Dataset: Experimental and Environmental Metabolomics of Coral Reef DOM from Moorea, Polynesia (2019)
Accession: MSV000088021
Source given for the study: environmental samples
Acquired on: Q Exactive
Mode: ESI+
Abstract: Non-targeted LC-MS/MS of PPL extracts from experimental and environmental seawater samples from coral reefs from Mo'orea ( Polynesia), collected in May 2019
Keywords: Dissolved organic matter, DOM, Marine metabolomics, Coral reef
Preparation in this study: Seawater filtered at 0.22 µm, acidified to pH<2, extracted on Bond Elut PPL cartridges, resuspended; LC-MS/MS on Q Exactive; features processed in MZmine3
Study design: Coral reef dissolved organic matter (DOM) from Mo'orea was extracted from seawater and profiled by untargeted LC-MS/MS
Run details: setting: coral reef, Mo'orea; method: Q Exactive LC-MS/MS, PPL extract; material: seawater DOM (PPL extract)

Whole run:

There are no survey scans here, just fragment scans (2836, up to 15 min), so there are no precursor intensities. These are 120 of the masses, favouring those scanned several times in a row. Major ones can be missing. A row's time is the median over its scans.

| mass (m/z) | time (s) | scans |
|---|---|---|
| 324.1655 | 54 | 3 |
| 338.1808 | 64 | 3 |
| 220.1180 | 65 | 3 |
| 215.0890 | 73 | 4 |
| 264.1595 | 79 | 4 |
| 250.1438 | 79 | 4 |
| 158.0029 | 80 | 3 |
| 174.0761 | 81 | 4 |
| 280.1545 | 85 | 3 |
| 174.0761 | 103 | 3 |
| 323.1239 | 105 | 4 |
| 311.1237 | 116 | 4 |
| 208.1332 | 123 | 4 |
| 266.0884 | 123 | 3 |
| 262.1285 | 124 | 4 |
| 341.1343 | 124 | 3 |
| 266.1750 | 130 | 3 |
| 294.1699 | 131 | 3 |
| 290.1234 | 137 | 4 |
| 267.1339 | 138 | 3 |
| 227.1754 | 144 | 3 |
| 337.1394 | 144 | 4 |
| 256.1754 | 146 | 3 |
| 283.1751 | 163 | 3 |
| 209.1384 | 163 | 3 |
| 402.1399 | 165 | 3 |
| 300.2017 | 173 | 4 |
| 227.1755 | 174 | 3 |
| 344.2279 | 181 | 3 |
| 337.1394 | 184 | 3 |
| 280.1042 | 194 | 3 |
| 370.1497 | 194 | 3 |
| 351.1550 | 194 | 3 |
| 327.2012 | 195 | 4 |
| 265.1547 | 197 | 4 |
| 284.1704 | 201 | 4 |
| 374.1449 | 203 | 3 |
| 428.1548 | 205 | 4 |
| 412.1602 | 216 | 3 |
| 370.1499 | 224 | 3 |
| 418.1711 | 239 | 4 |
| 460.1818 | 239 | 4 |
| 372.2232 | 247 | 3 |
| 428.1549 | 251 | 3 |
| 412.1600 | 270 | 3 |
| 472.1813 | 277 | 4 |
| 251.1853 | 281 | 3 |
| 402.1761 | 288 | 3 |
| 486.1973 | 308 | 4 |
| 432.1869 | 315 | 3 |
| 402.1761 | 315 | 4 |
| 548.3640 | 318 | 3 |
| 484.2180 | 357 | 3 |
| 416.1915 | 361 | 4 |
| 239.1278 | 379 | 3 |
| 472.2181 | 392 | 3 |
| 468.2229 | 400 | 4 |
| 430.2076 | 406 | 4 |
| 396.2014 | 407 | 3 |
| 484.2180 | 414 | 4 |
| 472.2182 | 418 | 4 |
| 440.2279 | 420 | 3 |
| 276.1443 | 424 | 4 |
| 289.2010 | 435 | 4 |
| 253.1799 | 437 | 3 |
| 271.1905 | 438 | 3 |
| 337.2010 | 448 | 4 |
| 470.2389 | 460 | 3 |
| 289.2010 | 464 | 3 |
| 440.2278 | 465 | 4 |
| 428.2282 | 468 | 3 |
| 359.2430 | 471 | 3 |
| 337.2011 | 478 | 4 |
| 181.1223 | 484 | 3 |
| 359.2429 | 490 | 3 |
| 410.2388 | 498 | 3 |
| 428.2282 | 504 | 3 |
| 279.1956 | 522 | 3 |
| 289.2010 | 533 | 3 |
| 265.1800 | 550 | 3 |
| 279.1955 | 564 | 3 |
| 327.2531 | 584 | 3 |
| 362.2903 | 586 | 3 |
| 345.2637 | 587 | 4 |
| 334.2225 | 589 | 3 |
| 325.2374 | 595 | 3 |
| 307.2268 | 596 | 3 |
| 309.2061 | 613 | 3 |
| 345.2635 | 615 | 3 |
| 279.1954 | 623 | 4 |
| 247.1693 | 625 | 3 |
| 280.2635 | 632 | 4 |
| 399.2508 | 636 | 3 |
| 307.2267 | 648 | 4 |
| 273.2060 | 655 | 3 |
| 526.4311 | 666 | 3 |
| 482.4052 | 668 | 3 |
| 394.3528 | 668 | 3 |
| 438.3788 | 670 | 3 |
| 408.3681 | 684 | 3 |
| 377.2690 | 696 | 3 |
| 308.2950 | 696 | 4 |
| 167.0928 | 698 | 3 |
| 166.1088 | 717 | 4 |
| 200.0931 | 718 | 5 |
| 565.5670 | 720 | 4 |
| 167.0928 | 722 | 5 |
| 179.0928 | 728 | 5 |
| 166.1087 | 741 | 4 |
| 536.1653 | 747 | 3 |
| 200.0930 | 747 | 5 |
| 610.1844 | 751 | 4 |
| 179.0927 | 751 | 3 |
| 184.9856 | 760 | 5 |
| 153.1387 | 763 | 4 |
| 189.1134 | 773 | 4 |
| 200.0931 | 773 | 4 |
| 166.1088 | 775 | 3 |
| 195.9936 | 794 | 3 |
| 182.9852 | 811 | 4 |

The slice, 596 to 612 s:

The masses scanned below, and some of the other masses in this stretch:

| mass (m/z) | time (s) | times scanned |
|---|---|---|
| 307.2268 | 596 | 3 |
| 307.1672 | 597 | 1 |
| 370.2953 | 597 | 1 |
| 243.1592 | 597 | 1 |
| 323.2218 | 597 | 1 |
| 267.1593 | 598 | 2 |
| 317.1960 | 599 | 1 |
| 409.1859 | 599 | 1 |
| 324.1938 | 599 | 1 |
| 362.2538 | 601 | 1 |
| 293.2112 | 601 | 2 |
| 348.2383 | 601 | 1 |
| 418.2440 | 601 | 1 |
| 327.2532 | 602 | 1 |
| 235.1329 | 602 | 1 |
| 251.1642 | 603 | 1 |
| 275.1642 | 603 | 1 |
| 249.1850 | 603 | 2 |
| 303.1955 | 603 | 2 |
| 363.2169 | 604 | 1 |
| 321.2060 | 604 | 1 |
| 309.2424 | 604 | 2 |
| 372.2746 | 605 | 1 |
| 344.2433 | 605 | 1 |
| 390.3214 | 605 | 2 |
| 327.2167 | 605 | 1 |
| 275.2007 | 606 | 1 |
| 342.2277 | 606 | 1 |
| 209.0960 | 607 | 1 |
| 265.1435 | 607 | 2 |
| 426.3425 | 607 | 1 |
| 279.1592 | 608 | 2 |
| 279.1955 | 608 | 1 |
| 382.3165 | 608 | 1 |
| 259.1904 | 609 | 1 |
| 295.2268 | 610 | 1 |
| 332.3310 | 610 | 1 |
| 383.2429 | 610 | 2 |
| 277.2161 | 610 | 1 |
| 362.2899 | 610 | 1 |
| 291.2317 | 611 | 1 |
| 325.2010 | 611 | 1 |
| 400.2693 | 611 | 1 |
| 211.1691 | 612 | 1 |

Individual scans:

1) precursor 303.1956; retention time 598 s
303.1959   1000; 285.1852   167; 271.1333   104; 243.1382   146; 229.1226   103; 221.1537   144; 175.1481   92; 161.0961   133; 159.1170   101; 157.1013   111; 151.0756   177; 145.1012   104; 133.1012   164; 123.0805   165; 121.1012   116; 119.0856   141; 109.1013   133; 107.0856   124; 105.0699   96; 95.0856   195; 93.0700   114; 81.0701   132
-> Composition C19H27O3+; not identified further. (p = 1.00).
Peak assignments:
  303.1959 C19H27O3+ precursor
  285.1852 C19H25O2+ loss of H2O
  243.1382 C16H19O2+ loss of C3H8O
  229.1226 C15H17O2+ loss of C4H10O
  221.1537 C14H21O2+ loss of C5H6O
  175.1481 C13H19+ loss of C6H8O3
  161.0961 C11H13O+ loss of C8H14O2
  159.1170 C12H15+ loss of C7H12O3
  157.1013 C12H13+ loss of C7H14O3
  151.0756 C9H11O2+ loss of C10H16O
  145.1012 C11H13+ loss of C8H14O3
  133.1012 C10H13+ loss of C9H14O3
  123.0805 C8H11O+ loss of C11H16O2
  121.1012 C9H13+ loss of C10H14O3
  119.0856 C9H11+ loss of C10H16O3
  109.1013 C8H13+ loss of C11H14O3
  107.0856 C8H11+ loss of C11H16O3
  105.0699 C8H9+ loss of C11H18O3
  95.0856 C7H11+
  93.0700 C7H9+
  81.0701 C6H9+

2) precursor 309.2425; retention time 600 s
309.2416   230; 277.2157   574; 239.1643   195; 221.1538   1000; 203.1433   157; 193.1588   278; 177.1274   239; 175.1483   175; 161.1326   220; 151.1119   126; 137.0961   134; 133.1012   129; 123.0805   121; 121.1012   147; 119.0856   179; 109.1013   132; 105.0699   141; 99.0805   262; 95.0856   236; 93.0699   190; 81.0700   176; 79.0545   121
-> Composition C19H33O3+; not identified further. (p = 1.00).
Peak assignments:
  309.2416 C19H33O3+ precursor
  277.2157 C18H29O2+ loss of CH4O
  239.1643 C14H23O3+ loss of C5H10
  221.1538 C14H21O2+ loss of C5H12O
  193.1588 C13H21O+ loss of C6H12O2
  177.1274 C12H17O+ loss of C7H16O2
  175.1483 C13H19+ loss of C6H14O3
  161.1326 C12H17+ loss of C7H16O3
  151.1119 C10H15O+ loss of C9H18O2
  137.0961 C9H13O+ loss of C10H20O2
  133.1012 C10H13+ loss of C9H20O3
  123.0805 C8H11O+ loss of C11H22O2
  121.1012 C9H13+ loss of C10H20O3
  119.0856 C9H11+ loss of C10H22O3
  109.1013 C8H13+
  105.0699 C8H9+
  99.0805 C6H11O+
  95.0856 C7H11+
  93.0699 C7H9+
  81.0700 C6H9+
  79.0545 C6H7+

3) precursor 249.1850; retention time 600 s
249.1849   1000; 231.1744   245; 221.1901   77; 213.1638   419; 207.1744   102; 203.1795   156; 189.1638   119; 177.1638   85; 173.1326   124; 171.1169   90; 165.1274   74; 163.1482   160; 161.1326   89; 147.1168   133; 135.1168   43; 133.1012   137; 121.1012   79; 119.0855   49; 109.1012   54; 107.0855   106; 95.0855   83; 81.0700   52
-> Composition C16H25O2+; not identified further. (p = 1.00).
Peak assignments:
  249.1849 C16H25O2+ precursor
  231.1744 C16H23O+ loss of H2O
  221.1901 C15H25O+ loss of CO
  213.1638 C16H21+ loss of 2 H2O
  207.1744 C14H23O+ loss of C2H2O
  203.1795 C15H23+ loss of CH2O2
  189.1638 C14H21+ loss of C2H4O2
  177.1638 C13H21+ loss of C3H4O2
  173.1326 C13H17+ loss of C3H8O2
  171.1169 C13H15+
  165.1274 C11H17O+ loss of C5H8O
  163.1482 C12H19+ loss of C4H6O2
  161.1326 C12H17+ loss of C4H8O2
  147.1168 C11H15+ loss of C5H10O2
  135.1168 C10H15+ loss of C6H10O2
  133.1012 C10H13+ loss of C6H12O2
  121.1012 C9H13+ loss of C7H12O2
  119.0855 C9H11+ loss of C7H14O2
  109.1012 C8H13+ loss of C8H12O2
  107.0855 C8H11+ loss of C8H14O2
  95.0855 C7H11+ loss of C9H14O2
  81.0700 C6H9+ loss of C10H16O2

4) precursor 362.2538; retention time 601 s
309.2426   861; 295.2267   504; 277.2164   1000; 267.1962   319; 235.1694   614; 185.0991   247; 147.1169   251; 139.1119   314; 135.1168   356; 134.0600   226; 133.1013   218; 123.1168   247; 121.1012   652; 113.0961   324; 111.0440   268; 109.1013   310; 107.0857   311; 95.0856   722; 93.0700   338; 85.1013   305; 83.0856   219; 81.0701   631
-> Composition C18H36NO6+; not identified further. (p = 0.94). Likely class: Fatty Acyls. This scan alone may not settle the call.
Peak assignments:
  267.1962 C16H27O3+
  235.1694 C15H23O2+
  147.1169 C11H15+
  139.1119 C9H15O+
  135.1168 C10H15+
  133.1013 C10H13+
  123.1168 C9H15+
  121.1012 C9H13+
  113.0961 C7H13O+
  111.0440 C6H7O2+
  109.1013 C8H13+
  107.0857 C8H11+
  95.0856 C7H11+
  93.0700 C7H9+
  85.1013 C6H13+
  83.0856 C6H11+
  81.0701 C6H9+

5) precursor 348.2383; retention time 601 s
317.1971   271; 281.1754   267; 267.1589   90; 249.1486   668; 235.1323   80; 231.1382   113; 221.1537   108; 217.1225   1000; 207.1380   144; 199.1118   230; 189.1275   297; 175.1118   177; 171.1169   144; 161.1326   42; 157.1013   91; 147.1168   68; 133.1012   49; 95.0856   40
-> Ion C17H34NO6+, likely [M+NH4]+ of C17H30O6; structure open. (p = 1.00). Likely class: Fatty Acyls.
Peak assignments:
  281.1754 C16H25O4+
  267.1589 C15H23O4+
  249.1486 C15H21O3+
  235.1323 C14H19O3+
  231.1382 C15H19O2+
  221.1537 C14H21O2+
  217.1225 C14H17O2+
  189.1275 C13H17O+
  175.1118 C12H15O+
  171.1169 C13H15+
  161.1326 C12H17+
  157.1013 C12H13+
  147.1168 C11H15+
  133.1012 C10H13+
  95.0856 C7H11+

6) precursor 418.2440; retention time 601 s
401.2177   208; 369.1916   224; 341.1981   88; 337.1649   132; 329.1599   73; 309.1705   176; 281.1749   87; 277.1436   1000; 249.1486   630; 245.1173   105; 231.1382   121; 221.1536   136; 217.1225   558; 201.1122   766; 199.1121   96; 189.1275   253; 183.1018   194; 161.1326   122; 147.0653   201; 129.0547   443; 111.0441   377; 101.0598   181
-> Composition C20H36NO8+; not identified further. (p = 0.98).
Peak assignments:
  401.2177 C20H33O8+ loss of NH3
  369.1916 C19H29O7+
  337.1649 C18H25O6+
  329.1599 C16H25O7+ loss of C4H11NO
  309.1705 C17H25O5+
  281.1749 C16H25O4+ loss of C4H11NO4
  221.1536 C14H21O2+ loss of C6H15NO6
  217.1225 C14H17O2+
  201.1122 C10H17O4+
  199.1121 C14H15O+
  189.1275 C13H17O+
  183.1018 C10H15O3+
  161.1326 C12H17+
  147.0653 C6H11O4+
  129.0547 C6H9O3+
  111.0441 C6H7O2+
  101.0598 C5H9O2+

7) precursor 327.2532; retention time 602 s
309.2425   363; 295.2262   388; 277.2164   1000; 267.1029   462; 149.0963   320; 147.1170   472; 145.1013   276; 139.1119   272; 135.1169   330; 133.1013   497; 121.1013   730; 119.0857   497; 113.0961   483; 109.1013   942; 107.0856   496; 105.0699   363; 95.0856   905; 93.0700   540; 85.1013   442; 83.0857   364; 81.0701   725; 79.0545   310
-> Composition C19H35O4+; not identified further. (p = 1.00). Likely class: Fatty Acyls.
Peak assignments:
  309.2425 C19H33O3+ loss of H2O
  295.2262 C18H31O3+ loss of CH4O
  277.2164 C18H29O2+
  149.0963 C10H13O+
  147.1170 C11H15+
  145.1013 C11H13+
  139.1119 C9H15O+ loss of C10H20O3
  135.1169 C10H15+ loss of C9H20O4
  133.1013 C10H13+
  121.1013 C9H13+
  119.0857 C9H11+
  113.0961 C7H13O+
  109.1013 C8H13+
  107.0856 C8H11+
  105.0699 C8H9+
  95.0856 C7H11+
  93.0700 C7H9+
  85.1013 C6H13+
  83.0857 C6H11+
  81.0701 C6H9+
  79.0545 C6H7+

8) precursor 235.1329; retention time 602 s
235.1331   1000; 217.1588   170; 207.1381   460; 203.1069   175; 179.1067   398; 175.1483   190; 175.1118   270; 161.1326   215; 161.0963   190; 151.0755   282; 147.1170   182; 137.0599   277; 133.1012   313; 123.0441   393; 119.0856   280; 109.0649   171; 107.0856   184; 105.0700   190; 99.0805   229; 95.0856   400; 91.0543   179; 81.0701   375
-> Composition C14H19O3+; not identified further. (p = 1.00).
Peak assignments:
  235.1331 C14H19O3+ precursor
  207.1381 C13H19O2+ loss of CO
  203.1069 C13H15O2+ loss of CH4O
  179.1067 C11H15O2+ loss of C3H4O
  175.1118 C12H15O+ loss of C2H4O2
  161.1326 C12H17+ loss of C2H2O3
  161.0963 C11H13O+ loss of C3H6O2
  151.0755 C9H11O2+ loss of C5H8O
  147.1170 C11H15+ loss of C3H4O3
  137.0599 C8H9O2+ loss of C6H10O
  133.1012 C10H13+ loss of C4H6O3
  123.0441 C7H7O2+ loss of C7H12O
  119.0856 C9H11+ loss of C5H8O3
  109.0649 C7H9O+ loss of C7H10O2
  107.0856 C8H11+ loss of C6H8O3
  105.0700 C8H9+ loss of C6H10O3
  99.0805 C6H11O+ loss of C8H8O2
  95.0856 C7H11+ loss of C7H8O3
  91.0543 C7H7+ loss of C7H12O3
  81.0701 C6H9+ loss of C8H10O3

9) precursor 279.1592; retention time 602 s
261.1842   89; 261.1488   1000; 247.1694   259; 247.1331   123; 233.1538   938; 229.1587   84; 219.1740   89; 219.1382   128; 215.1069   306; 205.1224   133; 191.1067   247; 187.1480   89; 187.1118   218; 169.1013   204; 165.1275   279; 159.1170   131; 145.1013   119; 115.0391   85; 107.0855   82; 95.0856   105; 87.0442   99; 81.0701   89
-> Ion C16H23O4+, likely [M+H]+ of C16H22O4; structure open. (p = 0.83).
Peak assignments:
  261.1488 C16H21O3+ loss of H2O
  247.1331 C15H19O3+ loss of CH4O
  233.1538 C15H21O2+ loss of CH2O2
  219.1382 C14H19O2+ loss of C2H4O2
  215.1069 C14H15O2+
  205.1224 C13H17O2+ loss of C3H6O2
  191.1067 C12H15O2+ loss of C4H8O2
  187.1480 C14H19+ loss of C2H4O4
  187.1118 C13H15O+ loss of C3H8O3
  169.1013 C13H13+
  165.1275 C11H17O+ loss of C5H6O3
  159.1170 C12H15+ loss of C4H8O4
  145.1013 C11H13+ loss of C5H10O4
  115.0391 C5H7O3+ loss of C11H16O
  107.0855 C8H11+ loss of C8H12O4
  95.0856 C7H11+ loss of C9H12O4
  87.0442 C4H7O2+ loss of C12H16O2
  81.0701 C6H9+ loss of C10H14O4

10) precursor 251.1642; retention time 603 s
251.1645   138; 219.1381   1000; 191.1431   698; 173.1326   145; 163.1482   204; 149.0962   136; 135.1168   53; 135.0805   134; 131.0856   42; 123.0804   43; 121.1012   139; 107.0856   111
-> Level 3: related to the [M+H-2H2O]+ ion of Canangalia H, COC(=O)C=C(C)CCC1C(C)(O)CCC(O)C1(C)C, with +O -CH2 (+1.9793 Da). That gives C15H23O3+. Treat the relationship as a lead only.
Peak assignments:
  251.1645 C15H23O3+ precursor
  219.1381 C14H19O2+ loss of CH4O
  191.1431 C13H19O+ loss of C2H4O2
  173.1326 C13H17+ loss of C2H6O3
  149.0962 C10H13O+ loss of C5H10O2
  135.1168 C10H15+ loss of C5H8O3
  135.0805 C9H11O+ loss of C6H12O2
  123.0804 C8H11O+ loss of C7H12O2
  121.1012 C9H13+ loss of C6H10O3
  107.0856 C8H11+ loss of C7H12O3

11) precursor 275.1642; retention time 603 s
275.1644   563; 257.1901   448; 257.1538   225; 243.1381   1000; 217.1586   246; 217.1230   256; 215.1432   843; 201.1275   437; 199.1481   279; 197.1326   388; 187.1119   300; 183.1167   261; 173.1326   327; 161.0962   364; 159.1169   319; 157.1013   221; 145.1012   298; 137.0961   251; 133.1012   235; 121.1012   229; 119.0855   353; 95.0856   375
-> Composition C17H23O3+; not identified further. (p = 1.00).
Peak assignments:
  275.1644 C17H23O3+ precursor
  257.1538 C17H21O2+ loss of H2O
  243.1381 C16H19O2+ loss of CH4O
  217.1586 C15H21O+ loss of C2H2O2
  217.1230 C14H17O2+ loss of C3H6O
  215.1432 C15H19O+ loss of C2H4O2
  201.1275 C14H17O+ loss of C3H6O2
  199.1481 C15H19+ loss of C2H4O3
  197.1326 C15H17+ loss of C2H6O3
  187.1119 C13H15O+ loss of C4H8O2
  183.1167 C14H15+ loss of C3H8O3
  173.1326 C13H17+ loss of C4H6O3
  161.0962 C11H13O+ loss of C6H10O2
  159.1169 C12H15+ loss of C5H8O3
  157.1013 C12H13+ loss of C5H10O3
  145.1012 C11H13+ loss of C6H10O3
  137.0961 C9H13O+ loss of C8H10O2
  133.1012 C10H13+ loss of C7H10O3
  121.1012 C9H13+ loss of C8H10O3
  119.0855 C9H11+ loss of C8H12O3
  95.0856 C7H11+ loss of C10H12O3

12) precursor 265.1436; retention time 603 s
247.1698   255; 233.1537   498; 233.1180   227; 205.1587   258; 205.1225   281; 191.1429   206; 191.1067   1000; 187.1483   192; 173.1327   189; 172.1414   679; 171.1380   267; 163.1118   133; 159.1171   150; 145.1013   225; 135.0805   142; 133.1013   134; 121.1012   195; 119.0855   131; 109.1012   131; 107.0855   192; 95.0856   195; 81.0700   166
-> Ion C15H21O4+, likely [M+H]+ of C15H20O4; structure open. (p = 0.86).
Peak assignments:
  233.1180 C14H17O3+ loss of CH4O
  205.1225 C13H17O2+ loss of C2H4O2
  191.1429 C13H19O+ loss of C2H2O3
  191.1067 C12H15O2+ loss of C3H6O2
  187.1483 C14H19+ loss of CH2O4
  173.1327 C13H17+ loss of C2H4O4
  163.1118 C11H15O+ loss of C4H6O3
  159.1171 C12H15+ loss of C3H6O4
  145.1013 C11H13+ loss of C4H8O4
  135.0805 C9H11O+ loss of C6H10O3
  133.1013 C10H13+ loss of C5H8O4
  121.1012 C9H13+ loss of C6H8O4
  119.0855 C9H11+ loss of C6H10O4
  109.1012 C8H13+ loss of C7H8O4
  107.0855 C8H11+ loss of C7H10O4
  95.0856 C7H11+ loss of C8H10O4
  81.0700 C6H9+ loss of C9H12O4

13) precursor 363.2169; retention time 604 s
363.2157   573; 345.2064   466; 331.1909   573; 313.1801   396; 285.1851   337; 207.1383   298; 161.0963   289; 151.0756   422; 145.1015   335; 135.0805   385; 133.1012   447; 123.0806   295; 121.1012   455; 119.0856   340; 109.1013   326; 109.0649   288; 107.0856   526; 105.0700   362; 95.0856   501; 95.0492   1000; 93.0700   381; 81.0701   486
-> Ion C21H31O5+, likely [M+H]+ of C21H30O5; structure open. (p = 0.85).
Peak assignments:
  363.2157 C21H31O5+ precursor
  345.2064 C21H29O4+ loss of H2O
  331.1909 C20H27O4+ loss of CH4O
  313.1801 C20H25O3+
  285.1851 C19H25O2+ loss of C2H6O3
  207.1383 C13H19O2+ loss of C8H12O3
  161.0963 C11H13O+
  151.0756 C9H11O2+
  145.1015 C11H13+
  135.0805 C9H11O+
  133.1012 C10H13+
  123.0806 C8H11O+
  121.1012 C9H13+
  119.0856 C9H11+
  109.1013 C8H13+
  109.0649 C7H9O+
  107.0856 C8H11+
  105.0700 C8H9+
  95.0856 C7H11+
  95.0492 C6H7O+
  93.0700 C7H9+
  81.0701 C6H9+

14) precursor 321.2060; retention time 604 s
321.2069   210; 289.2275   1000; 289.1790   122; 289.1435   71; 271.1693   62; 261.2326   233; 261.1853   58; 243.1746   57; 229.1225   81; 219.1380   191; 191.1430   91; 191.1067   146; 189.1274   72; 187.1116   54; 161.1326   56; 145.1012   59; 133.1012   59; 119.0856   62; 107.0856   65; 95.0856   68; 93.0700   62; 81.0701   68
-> Composition C19H29O4+; not identified further.

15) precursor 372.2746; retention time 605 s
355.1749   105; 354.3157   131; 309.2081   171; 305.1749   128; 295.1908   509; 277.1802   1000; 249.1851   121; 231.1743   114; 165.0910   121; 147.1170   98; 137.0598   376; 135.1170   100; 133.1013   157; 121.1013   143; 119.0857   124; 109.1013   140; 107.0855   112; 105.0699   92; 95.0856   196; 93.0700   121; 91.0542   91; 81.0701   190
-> Best ion formula, uncertain: C20H38NO5+. (p = 0.75).
Peak assignments:
  295.1908 C17H27O4+
  277.1802 C17H25O3+
  165.0910 C10H13O2+
  147.1170 C11H15+
  137.0598 C8H9O2+
  135.1170 C10H15+
  133.1013 C10H13+
  121.1013 C9H13+
  119.0857 C9H11+
  109.1013 C8H13+
  107.0855 C8H11+
  105.0699 C8H9+
  95.0856 C7H11+
  93.0700 C7H9+
  91.0542 C7H7+
  81.0701 C6H9+

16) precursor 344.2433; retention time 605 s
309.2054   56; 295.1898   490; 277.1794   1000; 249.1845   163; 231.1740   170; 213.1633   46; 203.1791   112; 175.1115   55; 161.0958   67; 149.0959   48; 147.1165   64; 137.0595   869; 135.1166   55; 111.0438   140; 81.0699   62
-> Composition C18H34NO5+; not identified further. (p = 1.00).
Peak assignments:
  309.2054 C18H29O4+ loss of H2O + NH3
  295.1898 C17H27O4+
  277.1794 C17H25O3+
  249.1845 C16H25O2+
  231.1740 C16H23O+
  213.1633 C16H21+
  203.1791 C15H23+
  175.1115 C12H15O+
  161.0958 C11H13O+
  149.0959 C10H13O+
  147.1165 C11H15+
  137.0595 C8H9O2+
  135.1166 C10H15+
  111.0438 C6H7O2+
  81.0699 C6H9+

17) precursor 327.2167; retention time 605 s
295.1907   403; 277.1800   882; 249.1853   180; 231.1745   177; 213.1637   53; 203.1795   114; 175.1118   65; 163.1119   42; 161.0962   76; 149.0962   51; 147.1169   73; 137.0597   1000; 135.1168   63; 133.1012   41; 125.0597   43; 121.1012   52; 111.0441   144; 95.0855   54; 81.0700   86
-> Composition C18H31O5+; not identified further. (p = 0.98).
Peak assignments:
  295.1907 C17H27O4+ loss of CH4O
  277.1800 C17H25O3+
  249.1853 C16H25O2+ loss of C2H6O3
  231.1745 C16H23O+
  213.1637 C16H21+
  203.1795 C15H23+ loss of C3H8O5
  175.1118 C12H15O+
  163.1119 C11H15O+ loss of C7H16O4
  161.0962 C11H13O+
  149.0962 C10H13O+ loss of C8H18O4
  147.1169 C11H15+ loss of C7H16O5
  137.0597 C8H9O2+ loss of C10H22O3
  135.1168 C10H15+ loss of C8H16O5
  133.1012 C10H13+ loss of C8H18O5
  125.0597 C7H9O2+
  121.1012 C9H13+
  111.0441 C6H7O2+
  95.0855 C7H11+
  81.0700 C6H9+

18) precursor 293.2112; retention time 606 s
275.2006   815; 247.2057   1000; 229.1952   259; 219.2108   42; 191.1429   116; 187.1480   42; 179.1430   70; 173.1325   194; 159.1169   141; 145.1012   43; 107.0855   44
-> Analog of 3,4-Dimethyl-5-pentyl-2-furanpropanoic acid (CCCCCc1oc(CCC(=O)O)c(C)c1C); mass difference +54.0470, +C4H6. Likely C18H28O3, observed as [M+H]+. The formula is firmer than the structure.
Peak assignments:
  275.2006 C18H27O2+ loss of H2O
  247.2057 C17H27O+ loss of CH2O2
  229.1952 C17H25+ loss of CH2O2 + H2O
  191.1429 C13H19O+ loss of C5H10O2
  187.1480 C14H19+ loss of C4H10O3
  173.1325 C13H17+ loss of C5H12O3
  159.1169 C12H15+ loss of C6H14O3
  145.1012 C11H13+ loss of C7H16O3
  107.0855 C8H11+ loss of C10H18O3

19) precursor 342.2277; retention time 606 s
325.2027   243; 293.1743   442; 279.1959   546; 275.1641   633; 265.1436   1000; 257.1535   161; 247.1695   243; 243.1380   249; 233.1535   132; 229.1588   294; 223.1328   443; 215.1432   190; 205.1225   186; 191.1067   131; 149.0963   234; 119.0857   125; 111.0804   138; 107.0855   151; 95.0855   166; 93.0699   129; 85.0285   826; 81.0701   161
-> Composition C18H32NO5+; not identified further. (p = 1.00).
Peak assignments:
  293.1743 C17H25O4+
  279.1959 C17H27O3+ loss of CH5NO2
  275.1641 C17H23O3+
  265.1436 C15H21O4+
  257.1535 C17H21O2+
  247.1695 C16H23O2+
  243.1380 C16H19O2+
  233.1535 C15H21O2+
  229.1588 C16H21O+
  223.1328 C13H19O3+ loss of C5H13NO2
  215.1432 C15H19O+
  149.0963 C10H13O+ loss of C8H19NO4
  119.0857 C9H11+
  111.0804 C7H11O+
  107.0855 C8H11+
  95.0855 C7H11+
  93.0699 C7H9+
  85.0285 C4H5O2+
  81.0701 C6H9+

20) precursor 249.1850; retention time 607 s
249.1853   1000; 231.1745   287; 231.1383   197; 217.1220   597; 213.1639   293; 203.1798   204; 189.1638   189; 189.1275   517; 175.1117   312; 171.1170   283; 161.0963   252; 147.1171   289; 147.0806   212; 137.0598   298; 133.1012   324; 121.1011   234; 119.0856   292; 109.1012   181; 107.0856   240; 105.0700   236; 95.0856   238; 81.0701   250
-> Composition C16H25O2+; not identified further. (p = 1.00).
Peak assignments:
  249.1853 C16H25O2+ precursor
  231.1745 C16H23O+ loss of H2O
  213.1639 C16H21+ loss of 2 H2O
  203.1798 C15H23+ loss of CH2O2
  189.1638 C14H21+ loss of C2H4O2
  189.1275 C13H17O+ loss of C3H8O
  175.1117 C12H15O+ loss of C4H10O
  171.1170 C13H15+
  161.0963 C11H13O+ loss of C5H12O
  147.1171 C11H15+ loss of C5H10O2
  147.0806 C10H11O+ loss of C6H14O
  137.0598 C8H9O2+ loss of C8H16
  133.1012 C10H13+ loss of C6H12O2
  121.1011 C9H13+ loss of C7H12O2
  119.0856 C9H11+ loss of C7H14O2
  109.1012 C8H13+ loss of C8H12O2
  107.0856 C8H11+ loss of C8H14O2
  105.0700 C8H9+ loss of C8H16O2
  95.0856 C7H11+ loss of C9H14O2
  81.0701 C6H9+ loss of C10H16O2

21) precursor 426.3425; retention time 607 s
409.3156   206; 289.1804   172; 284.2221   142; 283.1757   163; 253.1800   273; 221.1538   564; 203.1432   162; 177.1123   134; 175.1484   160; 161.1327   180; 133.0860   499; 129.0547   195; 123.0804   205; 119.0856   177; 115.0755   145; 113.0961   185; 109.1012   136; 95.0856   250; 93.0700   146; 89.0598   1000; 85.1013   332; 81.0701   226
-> Ion C21H48NO7+, likely [M+NH4]+ of C21H44O7; structure open. (p = 0.91). Likely class: Organooxygen compounds. This scan alone may not settle the call.
Chance of each structure for C21H44O7 [M+NH4]+:
  16% CCCCCCCCCOCCOCCOCCOCCOCCOCCO
  84% none of these
Peak assignments:
  409.3156 C21H45O7+ loss of NH3
  283.1757 C12H27O7+ loss of C9H21N
  221.1538 C14H21O2+
  203.1432 C14H19O+
  177.1123 C8H17O4+
  175.1484 C13H19+
  161.1327 C12H17+
  133.0860 C6H13O3+
  129.0547 C6H9O3+
  123.0804 C8H11O+
  119.0856 C9H11+
  115.0755 C6H11O2+
  113.0961 C7H13O+
  109.1012 C8H13+
  95.0856 C7H11+
  93.0700 C7H9+
  89.0598 C4H9O2+
  85.1013 C6H13+
  81.0701 C6H9+

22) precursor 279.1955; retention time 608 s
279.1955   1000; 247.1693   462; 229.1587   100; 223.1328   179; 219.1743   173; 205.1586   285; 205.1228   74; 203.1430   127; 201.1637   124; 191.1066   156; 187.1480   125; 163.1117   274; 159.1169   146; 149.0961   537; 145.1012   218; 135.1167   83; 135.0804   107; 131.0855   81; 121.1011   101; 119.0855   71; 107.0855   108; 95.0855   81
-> Composition C17H27O3+; not identified further. (p = 1.00).
Peak assignments:
  279.1955 C17H27O3+ precursor
  247.1693 C16H23O2+ loss of CH4O
  229.1587 C16H21O+
  223.1328 C13H19O3+ loss of C4H8
  219.1743 C15H23O+ loss of C2H4O2
  205.1586 C14H21O+ loss of C3H6O2
  205.1228 C13H17O2+ loss of C4H10O
  203.1430 C14H19O+ loss of C3H8O2
  201.1637 C15H21+ loss of C2H6O3
  191.1066 C12H15O2+ loss of C5H12O
  187.1480 C14H19+ loss of C3H8O3
  163.1117 C11H15O+ loss of C6H12O2
  159.1169 C12H15+ loss of C5H12O3
  149.0961 C10H13O+ loss of C7H14O2
  145.1012 C11H13+ loss of C6H14O3
  135.1167 C10H15+ loss of C7H12O3
  135.0804 C9H11O+ loss of C8H16O2
  131.0855 C10H11+ loss of C7H16O3
  121.1011 C9H13+ loss of C8H14O3
  119.0855 C9H11+ loss of C8H16O3
  107.0855 C8H11+ loss of C9H16O3
  95.0855 C7H11+ loss of C10H16O3

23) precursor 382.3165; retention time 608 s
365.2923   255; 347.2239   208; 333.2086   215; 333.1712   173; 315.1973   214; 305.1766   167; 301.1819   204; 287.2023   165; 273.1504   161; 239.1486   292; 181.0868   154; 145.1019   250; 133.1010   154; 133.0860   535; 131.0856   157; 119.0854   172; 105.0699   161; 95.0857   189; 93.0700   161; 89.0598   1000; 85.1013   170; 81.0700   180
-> Ion C19H44NO6+, likely [M+NH4]+ of C19H40O6; structure open. (p = 0.94). Likely class: Organooxygen compounds.
Peak assignments:
  239.1486 C10H23O6+ loss of C9H21N
  145.1019 C11H13+
  133.1010 C10H13+
  133.0860 C6H13O3+
  131.0856 C10H11+
  119.0854 C9H11+
  105.0699 C8H9+
  95.0857 C7H11+
  93.0700 C7H9+
  89.0598 C4H9O2+
  85.1013 C6H13+
  81.0700 C6H9+

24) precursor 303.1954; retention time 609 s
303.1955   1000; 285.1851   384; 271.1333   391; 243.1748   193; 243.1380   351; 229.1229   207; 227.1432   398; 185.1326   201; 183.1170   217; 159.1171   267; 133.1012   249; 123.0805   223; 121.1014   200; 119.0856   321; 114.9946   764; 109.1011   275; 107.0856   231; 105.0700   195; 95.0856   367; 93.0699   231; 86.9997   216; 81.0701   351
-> Composition C19H27O3+; not identified further. (p = 1.00).
Peak assignments:
  303.1955 C19H27O3+ precursor
  285.1851 C19H25O2+ loss of H2O
  243.1748 C17H23O+ loss of C2H4O2
  243.1380 C16H19O2+ loss of C3H8O
  229.1229 C15H17O2+ loss of C4H10O
  227.1432 C16H19O+ loss of C3H8O2
  185.1326 C14H17+ loss of C5H10O3
  183.1170 C14H15+ loss of C5H12O3
  159.1171 C12H15+ loss of C7H12O3
  133.1012 C10H13+ loss of C9H14O3
  123.0805 C8H11O+ loss of C11H16O2
  121.1014 C9H13+ loss of C10H14O3
  119.0856 C9H11+ loss of C10H16O3
  109.1011 C8H13+ loss of C11H14O3
  107.0856 C8H11+ loss of C11H16O3
  105.0700 C8H9+ loss of C11H18O3
  95.0856 C7H11+
  93.0699 C7H9+
  81.0701 C6H9+

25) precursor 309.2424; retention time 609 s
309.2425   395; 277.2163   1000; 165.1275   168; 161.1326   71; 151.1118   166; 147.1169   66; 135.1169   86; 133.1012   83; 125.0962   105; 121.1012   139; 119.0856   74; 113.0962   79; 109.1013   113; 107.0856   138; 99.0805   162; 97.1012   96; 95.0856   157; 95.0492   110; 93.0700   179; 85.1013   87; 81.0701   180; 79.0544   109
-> Composition C19H33O3+; not identified further. (p = 1.00). Likely class: Fatty Acyls.
Peak assignments:
  309.2425 C19H33O3+ precursor
  277.2163 C18H29O2+ loss of CH4O
  165.1275 C11H17O+ loss of C8H16O2
  161.1326 C12H17+ loss of C7H16O3
  151.1118 C10H15O+ loss of C9H18O2
  147.1169 C11H15+ loss of C8H18O3
  135.1169 C10H15+ loss of C9H18O3
  133.1012 C10H13+ loss of C9H20O3
  125.0962 C8H13O+ loss of C11H20O2
  121.1012 C9H13+ loss of C10H20O3
  119.0856 C9H11+ loss of C10H22O3
  113.0962 C7H13O+ loss of C12H20O2
  109.1013 C8H13+
  107.0856 C8H11+
  99.0805 C6H11O+
  97.1012 C7H13+
  95.0856 C7H11+
  95.0492 C6H7O+
  93.0700 C7H9+
  85.1013 C6H13+
  81.0701 C6H9+
  79.0544 C6H7+

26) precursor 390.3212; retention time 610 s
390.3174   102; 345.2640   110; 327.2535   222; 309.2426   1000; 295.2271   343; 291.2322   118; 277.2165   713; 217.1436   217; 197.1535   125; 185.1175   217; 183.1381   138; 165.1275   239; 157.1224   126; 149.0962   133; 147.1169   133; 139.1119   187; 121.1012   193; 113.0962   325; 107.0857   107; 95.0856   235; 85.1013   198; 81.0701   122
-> Best ion formula, uncertain: C21H44NO5+. (p = 0.64).
Peak assignments:
  390.3174 C21H44NO5+ precursor
  345.2640 C19H37O5+ loss of C2H7N
  327.2535 C19H35O4+
  309.2426 C19H33O3+
  295.2271 C18H31O3+
  291.2322 C19H31O2+
  277.2165 C18H29O2+
  217.1436 C11H21O4+ loss of C10H23NO
  197.1535 C12H21O2+
  185.1175 C10H17O3+
  183.1381 C11H19O2+
  165.1275 C11H17O+
  157.1224 C9H17O2+
  149.0962 C10H13O+
  147.1169 C11H15+
  139.1119 C9H15O+
  121.1012 C9H13+
  113.0962 C7H13O+
  107.0857 C8H11+
  95.0856 C7H11+
  85.1013 C6H13+
  81.0701 C6H9+

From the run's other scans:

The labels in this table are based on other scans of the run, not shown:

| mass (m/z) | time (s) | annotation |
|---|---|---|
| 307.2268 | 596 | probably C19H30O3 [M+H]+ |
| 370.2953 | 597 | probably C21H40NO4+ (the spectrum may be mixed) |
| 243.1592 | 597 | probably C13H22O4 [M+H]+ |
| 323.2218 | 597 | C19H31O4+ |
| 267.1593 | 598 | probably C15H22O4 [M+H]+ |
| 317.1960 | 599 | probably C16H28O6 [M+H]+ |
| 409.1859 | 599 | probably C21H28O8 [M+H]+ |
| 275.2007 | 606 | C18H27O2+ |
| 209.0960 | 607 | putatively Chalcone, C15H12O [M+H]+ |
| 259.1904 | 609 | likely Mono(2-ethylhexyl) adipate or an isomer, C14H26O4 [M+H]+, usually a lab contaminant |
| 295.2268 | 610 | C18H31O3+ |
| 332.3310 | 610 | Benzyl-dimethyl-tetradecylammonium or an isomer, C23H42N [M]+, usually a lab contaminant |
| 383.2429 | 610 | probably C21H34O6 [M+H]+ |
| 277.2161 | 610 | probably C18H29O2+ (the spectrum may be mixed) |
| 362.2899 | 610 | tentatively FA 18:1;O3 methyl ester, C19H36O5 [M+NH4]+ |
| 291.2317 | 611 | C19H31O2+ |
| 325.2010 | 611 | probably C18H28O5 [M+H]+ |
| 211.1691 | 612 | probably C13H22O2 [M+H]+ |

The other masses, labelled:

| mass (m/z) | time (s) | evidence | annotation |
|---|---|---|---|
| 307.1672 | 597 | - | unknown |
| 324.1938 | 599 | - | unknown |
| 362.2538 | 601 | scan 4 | probably C18H36NO6+ |
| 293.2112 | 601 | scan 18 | probably C18H28O3 [M+H]+ |
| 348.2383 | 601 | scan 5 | probably C17H30O6 [M+NH4]+ |
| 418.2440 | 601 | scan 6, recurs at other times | C20H36NO8+ (perhaps background, or a peak's tail) |
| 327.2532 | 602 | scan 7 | C19H35O4+ |
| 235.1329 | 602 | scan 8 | C14H19O3+ |
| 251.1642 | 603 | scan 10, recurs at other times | C15H23O3+ (perhaps background, or a peak's tail) |
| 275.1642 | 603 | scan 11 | C17H23O3+ |
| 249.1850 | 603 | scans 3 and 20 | C16H25O2+ |
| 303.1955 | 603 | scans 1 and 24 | C19H27O3+ |
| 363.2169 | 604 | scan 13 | probably C21H30O5 [M+H]+ |
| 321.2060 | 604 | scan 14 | probably C19H29O4+ |
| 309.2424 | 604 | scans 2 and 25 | C19H33O3+ |
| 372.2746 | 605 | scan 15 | tentatively C20H38NO5+ |
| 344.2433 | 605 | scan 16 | C18H34NO5+ |
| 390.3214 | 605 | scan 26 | tentatively C21H44NO5+ |
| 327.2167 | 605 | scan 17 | C18H31O5+ |
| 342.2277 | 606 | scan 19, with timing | probably [M+NH4]+ of the molecule that gives 325.2010 (C18H28O5) |
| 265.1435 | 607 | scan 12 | probably C15H20O4 [M+H]+ |
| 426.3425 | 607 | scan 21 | probably C21H44O7 [M+NH4]+ |
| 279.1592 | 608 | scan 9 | probably C16H22O4 [M+H]+ |
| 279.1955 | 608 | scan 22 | C17H27O3+ |
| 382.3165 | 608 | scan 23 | probably C19H40O6 [M+NH4]+ |
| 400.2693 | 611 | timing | probably [M+NH4]+ of the molecule that gives 383.2429 (C21H34O6) |

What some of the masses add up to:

- At 610 s, 2 masses probably come from one molecule, C21H34O6: 383.2429 [M+H]+ and 400.2693 [M+NH4]+.
- At 611 s, 2 masses probably come from one molecule, C18H28O5: 325.2010 [M+H]+ and 342.2277 [M+NH4]+.